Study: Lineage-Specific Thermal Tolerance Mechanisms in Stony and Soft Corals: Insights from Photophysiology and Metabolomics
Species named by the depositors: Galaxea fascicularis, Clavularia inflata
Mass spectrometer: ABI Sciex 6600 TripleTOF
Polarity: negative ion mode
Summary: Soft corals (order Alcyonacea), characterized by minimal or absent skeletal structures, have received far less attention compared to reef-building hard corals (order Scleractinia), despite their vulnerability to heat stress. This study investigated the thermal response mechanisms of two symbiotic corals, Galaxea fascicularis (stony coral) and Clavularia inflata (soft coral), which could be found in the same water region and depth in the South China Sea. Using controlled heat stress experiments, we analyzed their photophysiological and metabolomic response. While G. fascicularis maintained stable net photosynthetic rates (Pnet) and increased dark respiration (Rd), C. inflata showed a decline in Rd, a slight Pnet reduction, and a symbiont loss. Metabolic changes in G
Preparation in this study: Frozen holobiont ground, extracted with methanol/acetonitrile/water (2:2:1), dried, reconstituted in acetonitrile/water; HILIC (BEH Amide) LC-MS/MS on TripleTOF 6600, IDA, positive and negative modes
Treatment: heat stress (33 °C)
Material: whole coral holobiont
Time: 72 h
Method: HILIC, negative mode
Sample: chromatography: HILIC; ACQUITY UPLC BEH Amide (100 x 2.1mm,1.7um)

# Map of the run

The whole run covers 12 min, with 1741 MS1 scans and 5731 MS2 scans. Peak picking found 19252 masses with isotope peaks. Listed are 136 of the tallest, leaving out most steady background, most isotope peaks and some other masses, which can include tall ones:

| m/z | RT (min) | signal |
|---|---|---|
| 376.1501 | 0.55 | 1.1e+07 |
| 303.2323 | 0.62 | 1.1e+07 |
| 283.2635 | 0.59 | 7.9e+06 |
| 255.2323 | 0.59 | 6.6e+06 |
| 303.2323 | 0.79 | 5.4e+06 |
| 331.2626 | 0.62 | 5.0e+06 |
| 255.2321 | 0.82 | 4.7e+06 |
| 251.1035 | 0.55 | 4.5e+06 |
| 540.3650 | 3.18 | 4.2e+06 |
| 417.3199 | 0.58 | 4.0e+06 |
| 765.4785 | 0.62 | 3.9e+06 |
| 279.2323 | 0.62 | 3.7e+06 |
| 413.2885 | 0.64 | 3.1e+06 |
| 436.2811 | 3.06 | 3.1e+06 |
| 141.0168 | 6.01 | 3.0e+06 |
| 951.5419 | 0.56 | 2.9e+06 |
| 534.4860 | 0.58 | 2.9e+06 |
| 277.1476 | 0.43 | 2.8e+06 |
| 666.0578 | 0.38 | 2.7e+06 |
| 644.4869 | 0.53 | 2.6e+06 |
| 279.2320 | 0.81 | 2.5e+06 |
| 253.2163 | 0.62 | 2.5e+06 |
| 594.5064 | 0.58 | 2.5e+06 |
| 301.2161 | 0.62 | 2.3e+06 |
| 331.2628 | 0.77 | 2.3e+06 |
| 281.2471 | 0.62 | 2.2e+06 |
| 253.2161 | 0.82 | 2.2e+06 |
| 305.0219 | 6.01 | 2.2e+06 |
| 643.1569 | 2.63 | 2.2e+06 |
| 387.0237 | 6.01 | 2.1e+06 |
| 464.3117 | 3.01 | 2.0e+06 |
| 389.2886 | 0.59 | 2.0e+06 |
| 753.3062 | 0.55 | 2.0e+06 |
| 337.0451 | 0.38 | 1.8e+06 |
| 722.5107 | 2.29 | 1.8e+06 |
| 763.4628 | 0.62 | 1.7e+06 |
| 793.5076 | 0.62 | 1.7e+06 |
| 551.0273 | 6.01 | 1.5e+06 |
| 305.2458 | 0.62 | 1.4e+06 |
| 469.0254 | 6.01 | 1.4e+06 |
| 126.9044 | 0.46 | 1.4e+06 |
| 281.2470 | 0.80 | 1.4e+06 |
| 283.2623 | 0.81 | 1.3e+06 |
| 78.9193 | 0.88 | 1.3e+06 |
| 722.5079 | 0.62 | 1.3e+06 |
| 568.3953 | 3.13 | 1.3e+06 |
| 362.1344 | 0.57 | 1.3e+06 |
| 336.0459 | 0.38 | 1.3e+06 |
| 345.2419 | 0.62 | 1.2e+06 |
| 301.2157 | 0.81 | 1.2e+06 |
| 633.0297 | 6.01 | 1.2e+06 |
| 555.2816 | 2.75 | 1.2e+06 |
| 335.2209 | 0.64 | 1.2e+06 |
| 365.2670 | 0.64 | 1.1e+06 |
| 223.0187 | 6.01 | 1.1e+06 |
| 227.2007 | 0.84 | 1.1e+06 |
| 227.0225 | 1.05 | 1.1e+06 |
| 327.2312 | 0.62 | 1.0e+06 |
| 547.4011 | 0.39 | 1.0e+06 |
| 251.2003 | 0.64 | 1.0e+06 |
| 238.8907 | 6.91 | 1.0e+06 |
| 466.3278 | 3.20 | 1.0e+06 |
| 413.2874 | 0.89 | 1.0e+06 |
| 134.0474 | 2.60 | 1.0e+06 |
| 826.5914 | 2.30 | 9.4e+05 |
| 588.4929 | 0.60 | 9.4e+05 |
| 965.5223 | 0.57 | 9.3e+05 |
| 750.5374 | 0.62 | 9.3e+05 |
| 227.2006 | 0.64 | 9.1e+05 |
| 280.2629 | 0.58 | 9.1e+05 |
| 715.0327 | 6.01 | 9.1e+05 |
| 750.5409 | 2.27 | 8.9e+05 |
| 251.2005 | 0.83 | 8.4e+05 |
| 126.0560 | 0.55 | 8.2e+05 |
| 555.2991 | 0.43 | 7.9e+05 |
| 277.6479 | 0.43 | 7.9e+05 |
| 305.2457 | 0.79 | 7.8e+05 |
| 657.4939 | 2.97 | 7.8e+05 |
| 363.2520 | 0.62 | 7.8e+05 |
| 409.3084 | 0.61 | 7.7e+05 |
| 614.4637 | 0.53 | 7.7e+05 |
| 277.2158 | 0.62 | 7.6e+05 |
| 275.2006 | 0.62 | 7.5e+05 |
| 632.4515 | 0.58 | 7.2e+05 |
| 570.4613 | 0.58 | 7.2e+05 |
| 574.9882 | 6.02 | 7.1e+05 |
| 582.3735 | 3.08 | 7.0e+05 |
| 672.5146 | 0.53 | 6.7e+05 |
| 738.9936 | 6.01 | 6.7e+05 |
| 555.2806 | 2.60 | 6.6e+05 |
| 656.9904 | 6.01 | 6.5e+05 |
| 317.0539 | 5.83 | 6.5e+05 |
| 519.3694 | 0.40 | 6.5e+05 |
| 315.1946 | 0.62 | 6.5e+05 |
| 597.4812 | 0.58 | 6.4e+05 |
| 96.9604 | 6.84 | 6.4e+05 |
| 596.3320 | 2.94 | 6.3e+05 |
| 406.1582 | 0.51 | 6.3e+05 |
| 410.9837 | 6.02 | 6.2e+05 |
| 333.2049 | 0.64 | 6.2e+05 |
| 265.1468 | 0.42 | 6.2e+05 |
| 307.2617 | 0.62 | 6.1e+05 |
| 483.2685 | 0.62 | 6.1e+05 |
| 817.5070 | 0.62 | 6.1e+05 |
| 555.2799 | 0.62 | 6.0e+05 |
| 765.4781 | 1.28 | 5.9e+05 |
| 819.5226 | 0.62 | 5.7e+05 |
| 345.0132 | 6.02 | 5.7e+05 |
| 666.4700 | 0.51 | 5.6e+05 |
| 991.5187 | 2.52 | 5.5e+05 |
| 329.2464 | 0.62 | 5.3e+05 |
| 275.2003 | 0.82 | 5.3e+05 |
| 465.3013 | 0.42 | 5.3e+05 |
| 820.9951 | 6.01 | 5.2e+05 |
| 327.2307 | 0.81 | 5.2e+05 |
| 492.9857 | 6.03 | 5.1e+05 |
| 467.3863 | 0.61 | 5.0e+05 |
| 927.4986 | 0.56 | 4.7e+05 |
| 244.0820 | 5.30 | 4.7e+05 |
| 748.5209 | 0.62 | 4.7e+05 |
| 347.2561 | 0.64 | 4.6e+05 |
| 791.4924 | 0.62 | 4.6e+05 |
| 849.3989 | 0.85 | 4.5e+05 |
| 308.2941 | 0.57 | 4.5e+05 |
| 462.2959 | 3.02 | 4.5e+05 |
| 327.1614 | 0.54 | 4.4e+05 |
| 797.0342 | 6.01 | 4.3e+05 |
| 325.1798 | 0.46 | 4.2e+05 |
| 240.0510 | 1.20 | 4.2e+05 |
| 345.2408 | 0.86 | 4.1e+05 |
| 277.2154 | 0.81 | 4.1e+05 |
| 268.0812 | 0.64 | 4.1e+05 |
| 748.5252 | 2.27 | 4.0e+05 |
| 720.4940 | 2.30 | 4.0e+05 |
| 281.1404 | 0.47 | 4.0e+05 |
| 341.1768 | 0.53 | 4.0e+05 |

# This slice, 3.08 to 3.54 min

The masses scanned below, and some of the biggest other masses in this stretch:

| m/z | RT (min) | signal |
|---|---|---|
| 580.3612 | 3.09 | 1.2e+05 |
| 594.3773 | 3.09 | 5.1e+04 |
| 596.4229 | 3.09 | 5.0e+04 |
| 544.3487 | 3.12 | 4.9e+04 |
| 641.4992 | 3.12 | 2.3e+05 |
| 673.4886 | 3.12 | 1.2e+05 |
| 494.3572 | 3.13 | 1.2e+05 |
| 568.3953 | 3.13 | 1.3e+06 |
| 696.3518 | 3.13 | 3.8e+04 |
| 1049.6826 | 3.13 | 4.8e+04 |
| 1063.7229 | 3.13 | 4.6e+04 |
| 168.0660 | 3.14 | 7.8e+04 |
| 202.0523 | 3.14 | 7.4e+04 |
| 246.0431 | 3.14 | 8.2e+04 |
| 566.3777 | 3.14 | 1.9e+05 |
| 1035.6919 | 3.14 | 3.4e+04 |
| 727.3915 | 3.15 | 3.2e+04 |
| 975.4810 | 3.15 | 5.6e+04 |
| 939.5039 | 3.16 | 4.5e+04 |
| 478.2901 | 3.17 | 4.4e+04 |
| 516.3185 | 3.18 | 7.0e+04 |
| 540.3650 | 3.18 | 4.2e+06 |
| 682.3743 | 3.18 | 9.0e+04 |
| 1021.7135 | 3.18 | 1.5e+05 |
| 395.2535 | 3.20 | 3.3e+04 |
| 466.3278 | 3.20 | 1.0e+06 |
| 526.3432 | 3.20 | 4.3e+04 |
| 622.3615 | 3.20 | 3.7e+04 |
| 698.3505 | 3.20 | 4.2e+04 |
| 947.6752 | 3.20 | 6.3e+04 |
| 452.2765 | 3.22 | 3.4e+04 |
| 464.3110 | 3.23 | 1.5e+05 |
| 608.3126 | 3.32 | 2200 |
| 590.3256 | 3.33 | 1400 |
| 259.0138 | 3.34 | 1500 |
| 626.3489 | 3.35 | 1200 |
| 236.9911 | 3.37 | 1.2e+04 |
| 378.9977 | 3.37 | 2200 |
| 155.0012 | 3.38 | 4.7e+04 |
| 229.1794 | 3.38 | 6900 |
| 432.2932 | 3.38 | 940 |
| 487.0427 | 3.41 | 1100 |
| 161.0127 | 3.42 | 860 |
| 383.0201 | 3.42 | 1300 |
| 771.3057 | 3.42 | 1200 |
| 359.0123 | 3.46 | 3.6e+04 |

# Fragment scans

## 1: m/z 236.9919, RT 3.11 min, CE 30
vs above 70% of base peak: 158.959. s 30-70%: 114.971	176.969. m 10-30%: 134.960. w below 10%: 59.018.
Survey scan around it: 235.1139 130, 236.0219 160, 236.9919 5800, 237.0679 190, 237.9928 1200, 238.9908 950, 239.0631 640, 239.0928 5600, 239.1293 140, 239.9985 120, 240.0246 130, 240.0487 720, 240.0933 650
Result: Reads as inorganic or metal-containing ion. Estimated probability 0.80.

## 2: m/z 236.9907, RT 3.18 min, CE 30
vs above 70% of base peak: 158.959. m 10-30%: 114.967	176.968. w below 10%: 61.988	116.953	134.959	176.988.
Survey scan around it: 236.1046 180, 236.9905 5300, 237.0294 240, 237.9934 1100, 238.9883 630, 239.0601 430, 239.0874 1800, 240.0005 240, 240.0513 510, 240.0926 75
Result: Reads as inorganic or metal-containing ion. Estimated probability 0.80.

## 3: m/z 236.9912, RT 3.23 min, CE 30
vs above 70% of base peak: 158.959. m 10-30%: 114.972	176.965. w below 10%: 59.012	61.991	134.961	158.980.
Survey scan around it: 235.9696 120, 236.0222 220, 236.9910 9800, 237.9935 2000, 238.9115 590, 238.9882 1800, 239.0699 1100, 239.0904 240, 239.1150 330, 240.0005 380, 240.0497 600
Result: Reads as inorganic or metal-containing ion. Estimated probability 0.80.

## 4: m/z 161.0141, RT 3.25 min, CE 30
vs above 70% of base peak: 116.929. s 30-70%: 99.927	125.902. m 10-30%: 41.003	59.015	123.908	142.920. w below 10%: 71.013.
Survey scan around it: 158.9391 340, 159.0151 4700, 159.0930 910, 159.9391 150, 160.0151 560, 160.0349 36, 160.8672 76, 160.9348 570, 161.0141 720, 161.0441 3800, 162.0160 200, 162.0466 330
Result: Reads as inorganic or metal-containing ion. Estimated probability 0.80. The spectrum may be mixed.

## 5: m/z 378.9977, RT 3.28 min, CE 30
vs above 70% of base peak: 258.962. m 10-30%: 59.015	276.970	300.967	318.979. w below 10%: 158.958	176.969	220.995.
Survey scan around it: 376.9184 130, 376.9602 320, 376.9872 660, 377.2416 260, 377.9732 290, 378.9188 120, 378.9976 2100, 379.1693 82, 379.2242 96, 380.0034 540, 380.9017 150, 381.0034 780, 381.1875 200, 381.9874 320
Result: Reads as inorganic or metal-containing ion. Estimated probability 0.80.

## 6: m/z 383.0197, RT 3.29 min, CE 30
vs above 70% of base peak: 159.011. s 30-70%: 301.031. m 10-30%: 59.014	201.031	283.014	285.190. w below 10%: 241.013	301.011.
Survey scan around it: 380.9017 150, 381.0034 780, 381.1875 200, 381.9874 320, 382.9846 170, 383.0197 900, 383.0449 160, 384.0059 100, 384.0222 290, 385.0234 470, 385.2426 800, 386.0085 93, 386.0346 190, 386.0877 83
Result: Tentative formulas, best first: C14H11N2O9S-, score 0.19. By mass alone: 59.014 C2H3O2-.

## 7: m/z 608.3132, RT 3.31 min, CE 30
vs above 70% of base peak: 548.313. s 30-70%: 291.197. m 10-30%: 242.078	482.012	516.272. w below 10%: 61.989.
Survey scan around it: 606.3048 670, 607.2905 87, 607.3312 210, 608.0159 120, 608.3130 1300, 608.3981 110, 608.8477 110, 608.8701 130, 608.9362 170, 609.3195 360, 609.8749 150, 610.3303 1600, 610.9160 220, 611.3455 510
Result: Tentative formulas, best first: C28H51NO11P-, score 0.12.

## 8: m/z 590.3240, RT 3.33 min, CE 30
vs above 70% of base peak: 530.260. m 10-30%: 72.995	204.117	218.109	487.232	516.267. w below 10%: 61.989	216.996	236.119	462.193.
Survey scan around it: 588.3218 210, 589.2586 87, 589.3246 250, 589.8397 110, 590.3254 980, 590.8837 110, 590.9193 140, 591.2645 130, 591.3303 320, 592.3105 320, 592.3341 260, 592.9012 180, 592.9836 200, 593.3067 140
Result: Ion formula probably C26H54ClNO9P-. Another ion of the same compound would help confirm this. Estimated probability 0.67.
Peak formulas, by exact mass: 530.260 = C23H46ClNO8P- loss of C3H8O

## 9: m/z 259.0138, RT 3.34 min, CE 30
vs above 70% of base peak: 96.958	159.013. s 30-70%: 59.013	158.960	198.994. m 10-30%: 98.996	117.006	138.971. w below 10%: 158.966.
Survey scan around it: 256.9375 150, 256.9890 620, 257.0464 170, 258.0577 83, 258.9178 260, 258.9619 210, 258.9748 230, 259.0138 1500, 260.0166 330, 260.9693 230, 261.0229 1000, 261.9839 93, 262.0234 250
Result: Precursor loses C2H4O2 to 198.994. By mass alone: 59.013 C2H3O2-.

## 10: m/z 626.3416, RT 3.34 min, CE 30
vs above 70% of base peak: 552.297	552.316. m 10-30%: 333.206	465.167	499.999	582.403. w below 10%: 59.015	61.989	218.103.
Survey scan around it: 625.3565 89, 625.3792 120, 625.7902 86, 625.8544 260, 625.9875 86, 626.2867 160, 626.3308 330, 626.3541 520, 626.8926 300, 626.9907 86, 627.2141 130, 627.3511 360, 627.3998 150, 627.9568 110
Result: Ion formula probably C29H53O14-. The selected precursor is its M+1 isotope peak. Estimated probability 0.62.

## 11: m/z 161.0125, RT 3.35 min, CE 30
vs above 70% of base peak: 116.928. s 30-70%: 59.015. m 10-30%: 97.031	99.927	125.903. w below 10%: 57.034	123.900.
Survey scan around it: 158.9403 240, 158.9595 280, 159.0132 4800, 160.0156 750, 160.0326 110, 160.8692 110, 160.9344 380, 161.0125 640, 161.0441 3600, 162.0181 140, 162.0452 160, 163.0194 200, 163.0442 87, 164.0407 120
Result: Reads as inorganic or metal-containing ion. Estimated probability 0.80. The spectrum may be mixed.

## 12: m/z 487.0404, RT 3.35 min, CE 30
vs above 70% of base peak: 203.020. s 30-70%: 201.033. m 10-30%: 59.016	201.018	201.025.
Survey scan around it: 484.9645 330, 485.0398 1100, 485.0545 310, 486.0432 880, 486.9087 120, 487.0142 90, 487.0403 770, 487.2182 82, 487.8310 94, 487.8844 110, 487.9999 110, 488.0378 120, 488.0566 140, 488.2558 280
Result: Tentative formulas, best first: C22H16O11P-, score 0.12.

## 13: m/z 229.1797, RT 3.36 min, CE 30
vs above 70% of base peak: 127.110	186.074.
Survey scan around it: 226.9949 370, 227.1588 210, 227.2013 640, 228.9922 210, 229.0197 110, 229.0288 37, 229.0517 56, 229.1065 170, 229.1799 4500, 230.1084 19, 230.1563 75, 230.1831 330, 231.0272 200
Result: Ion formula C13H25O3-; adduct and structure open. This scan alone may not settle the call. Much of the strong signal is not assigned to this ion.

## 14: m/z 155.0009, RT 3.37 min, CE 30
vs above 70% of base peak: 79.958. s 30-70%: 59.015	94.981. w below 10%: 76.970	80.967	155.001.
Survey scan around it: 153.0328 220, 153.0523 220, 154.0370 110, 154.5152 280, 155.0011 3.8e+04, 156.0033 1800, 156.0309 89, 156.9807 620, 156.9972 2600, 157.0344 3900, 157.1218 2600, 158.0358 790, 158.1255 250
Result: Ion formula C3H7O5S-; adduct and structure open. Estimated probability 1.00.
Peak formulas, by exact mass: 59.015 = C2H3O2- loss of CH4O3S; 94.981 = CH3O3S- loss of C2H4O2; 155.001 = precursor

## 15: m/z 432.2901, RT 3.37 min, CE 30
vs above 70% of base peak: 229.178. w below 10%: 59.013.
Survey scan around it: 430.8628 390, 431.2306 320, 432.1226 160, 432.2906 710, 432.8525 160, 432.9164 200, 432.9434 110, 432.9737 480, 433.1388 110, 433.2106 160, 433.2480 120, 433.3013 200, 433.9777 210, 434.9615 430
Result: Ion formula probably C22H43NO5P-. Another ion of the same compound would help confirm this. Much of the strong signal is not assigned to this ion.

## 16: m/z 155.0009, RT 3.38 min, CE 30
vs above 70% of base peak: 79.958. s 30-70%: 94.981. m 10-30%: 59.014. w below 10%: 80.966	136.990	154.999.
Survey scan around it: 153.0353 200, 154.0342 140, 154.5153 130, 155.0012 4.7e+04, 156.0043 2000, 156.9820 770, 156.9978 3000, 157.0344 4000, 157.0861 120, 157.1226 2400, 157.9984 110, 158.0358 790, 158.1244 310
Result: Ion formula C3H7O5S-; adduct and structure open. Estimated probability 1.00.
Peak formulas, by exact mass: 59.014 = C2H3O2- loss of CH4O3S; 94.981 = CH3O3S- loss of C2H4O2

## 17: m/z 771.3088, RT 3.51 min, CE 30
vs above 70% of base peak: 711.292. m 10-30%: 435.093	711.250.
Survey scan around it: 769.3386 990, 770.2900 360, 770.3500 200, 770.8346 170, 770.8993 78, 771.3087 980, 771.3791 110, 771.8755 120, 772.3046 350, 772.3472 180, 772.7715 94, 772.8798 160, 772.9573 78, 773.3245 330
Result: Ion formula probably C36H51O18-. Another ion of the same compound would help confirm this. Estimated probability 0.65.
Peak formulas, by exact mass: 435.093 = C20H19O11-; 711.250 = C33H43O17- loss of C3H8O; 711.292 = C34H47O16- loss of C2H4O2

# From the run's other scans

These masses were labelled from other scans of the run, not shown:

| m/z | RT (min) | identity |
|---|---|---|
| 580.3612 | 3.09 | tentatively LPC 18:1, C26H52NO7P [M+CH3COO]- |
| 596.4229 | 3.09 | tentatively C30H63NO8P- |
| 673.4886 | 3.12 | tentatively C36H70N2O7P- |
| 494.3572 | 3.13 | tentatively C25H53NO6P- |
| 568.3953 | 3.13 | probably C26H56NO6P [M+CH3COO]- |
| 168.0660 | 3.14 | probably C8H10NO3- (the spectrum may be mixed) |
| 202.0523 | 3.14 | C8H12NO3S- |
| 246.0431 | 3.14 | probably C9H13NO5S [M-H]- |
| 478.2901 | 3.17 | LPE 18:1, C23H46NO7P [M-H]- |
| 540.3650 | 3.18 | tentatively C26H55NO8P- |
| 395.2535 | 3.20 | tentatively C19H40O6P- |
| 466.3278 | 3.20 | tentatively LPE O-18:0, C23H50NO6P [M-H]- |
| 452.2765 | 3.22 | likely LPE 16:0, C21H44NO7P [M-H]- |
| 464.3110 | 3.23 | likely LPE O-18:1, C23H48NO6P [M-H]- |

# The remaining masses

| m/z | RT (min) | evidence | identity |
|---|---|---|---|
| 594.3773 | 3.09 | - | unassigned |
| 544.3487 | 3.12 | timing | probably [M+Cl]- of the molecule that gives 568.3953 (C26H56NO6P) |
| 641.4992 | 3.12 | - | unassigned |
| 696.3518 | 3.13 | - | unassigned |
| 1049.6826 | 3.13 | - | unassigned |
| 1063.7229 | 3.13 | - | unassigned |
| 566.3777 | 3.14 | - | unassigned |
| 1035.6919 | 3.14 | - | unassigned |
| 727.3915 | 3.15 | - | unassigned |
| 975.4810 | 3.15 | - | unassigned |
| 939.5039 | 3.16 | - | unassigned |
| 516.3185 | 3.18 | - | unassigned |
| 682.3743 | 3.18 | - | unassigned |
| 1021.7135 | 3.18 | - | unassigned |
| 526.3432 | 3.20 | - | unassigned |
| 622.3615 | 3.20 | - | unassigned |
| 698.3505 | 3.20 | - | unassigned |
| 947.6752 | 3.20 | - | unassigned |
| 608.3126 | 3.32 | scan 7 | unassigned |
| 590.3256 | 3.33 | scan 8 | tentatively C26H54ClNO9P- |
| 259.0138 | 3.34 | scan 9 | unassigned |
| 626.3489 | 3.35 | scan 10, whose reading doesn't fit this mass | unassigned |
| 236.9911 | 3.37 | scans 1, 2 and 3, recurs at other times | probably an inorganic or metal-containing ion (perhaps background, or a peak's tail) |
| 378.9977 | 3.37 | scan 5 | probably an inorganic or metal-containing ion |
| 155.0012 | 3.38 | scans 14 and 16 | C3H7O5S- |
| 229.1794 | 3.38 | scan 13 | probably C13H25O3- (the spectrum may be mixed) |
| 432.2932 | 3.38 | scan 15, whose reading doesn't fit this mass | unassigned |
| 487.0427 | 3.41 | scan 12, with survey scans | probably an isotope peak of 485.0439 |
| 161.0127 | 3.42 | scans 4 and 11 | probably an inorganic or metal-containing ion |
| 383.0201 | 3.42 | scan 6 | unassigned |
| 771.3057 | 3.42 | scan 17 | tentatively C36H51O18- |
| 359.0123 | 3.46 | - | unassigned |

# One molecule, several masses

- At 3.13 min, 2 masses probably come from one molecule, C26H56NO6P: 568.3953 [M+CH3COO]- and 544.3487 [M+Cl]-.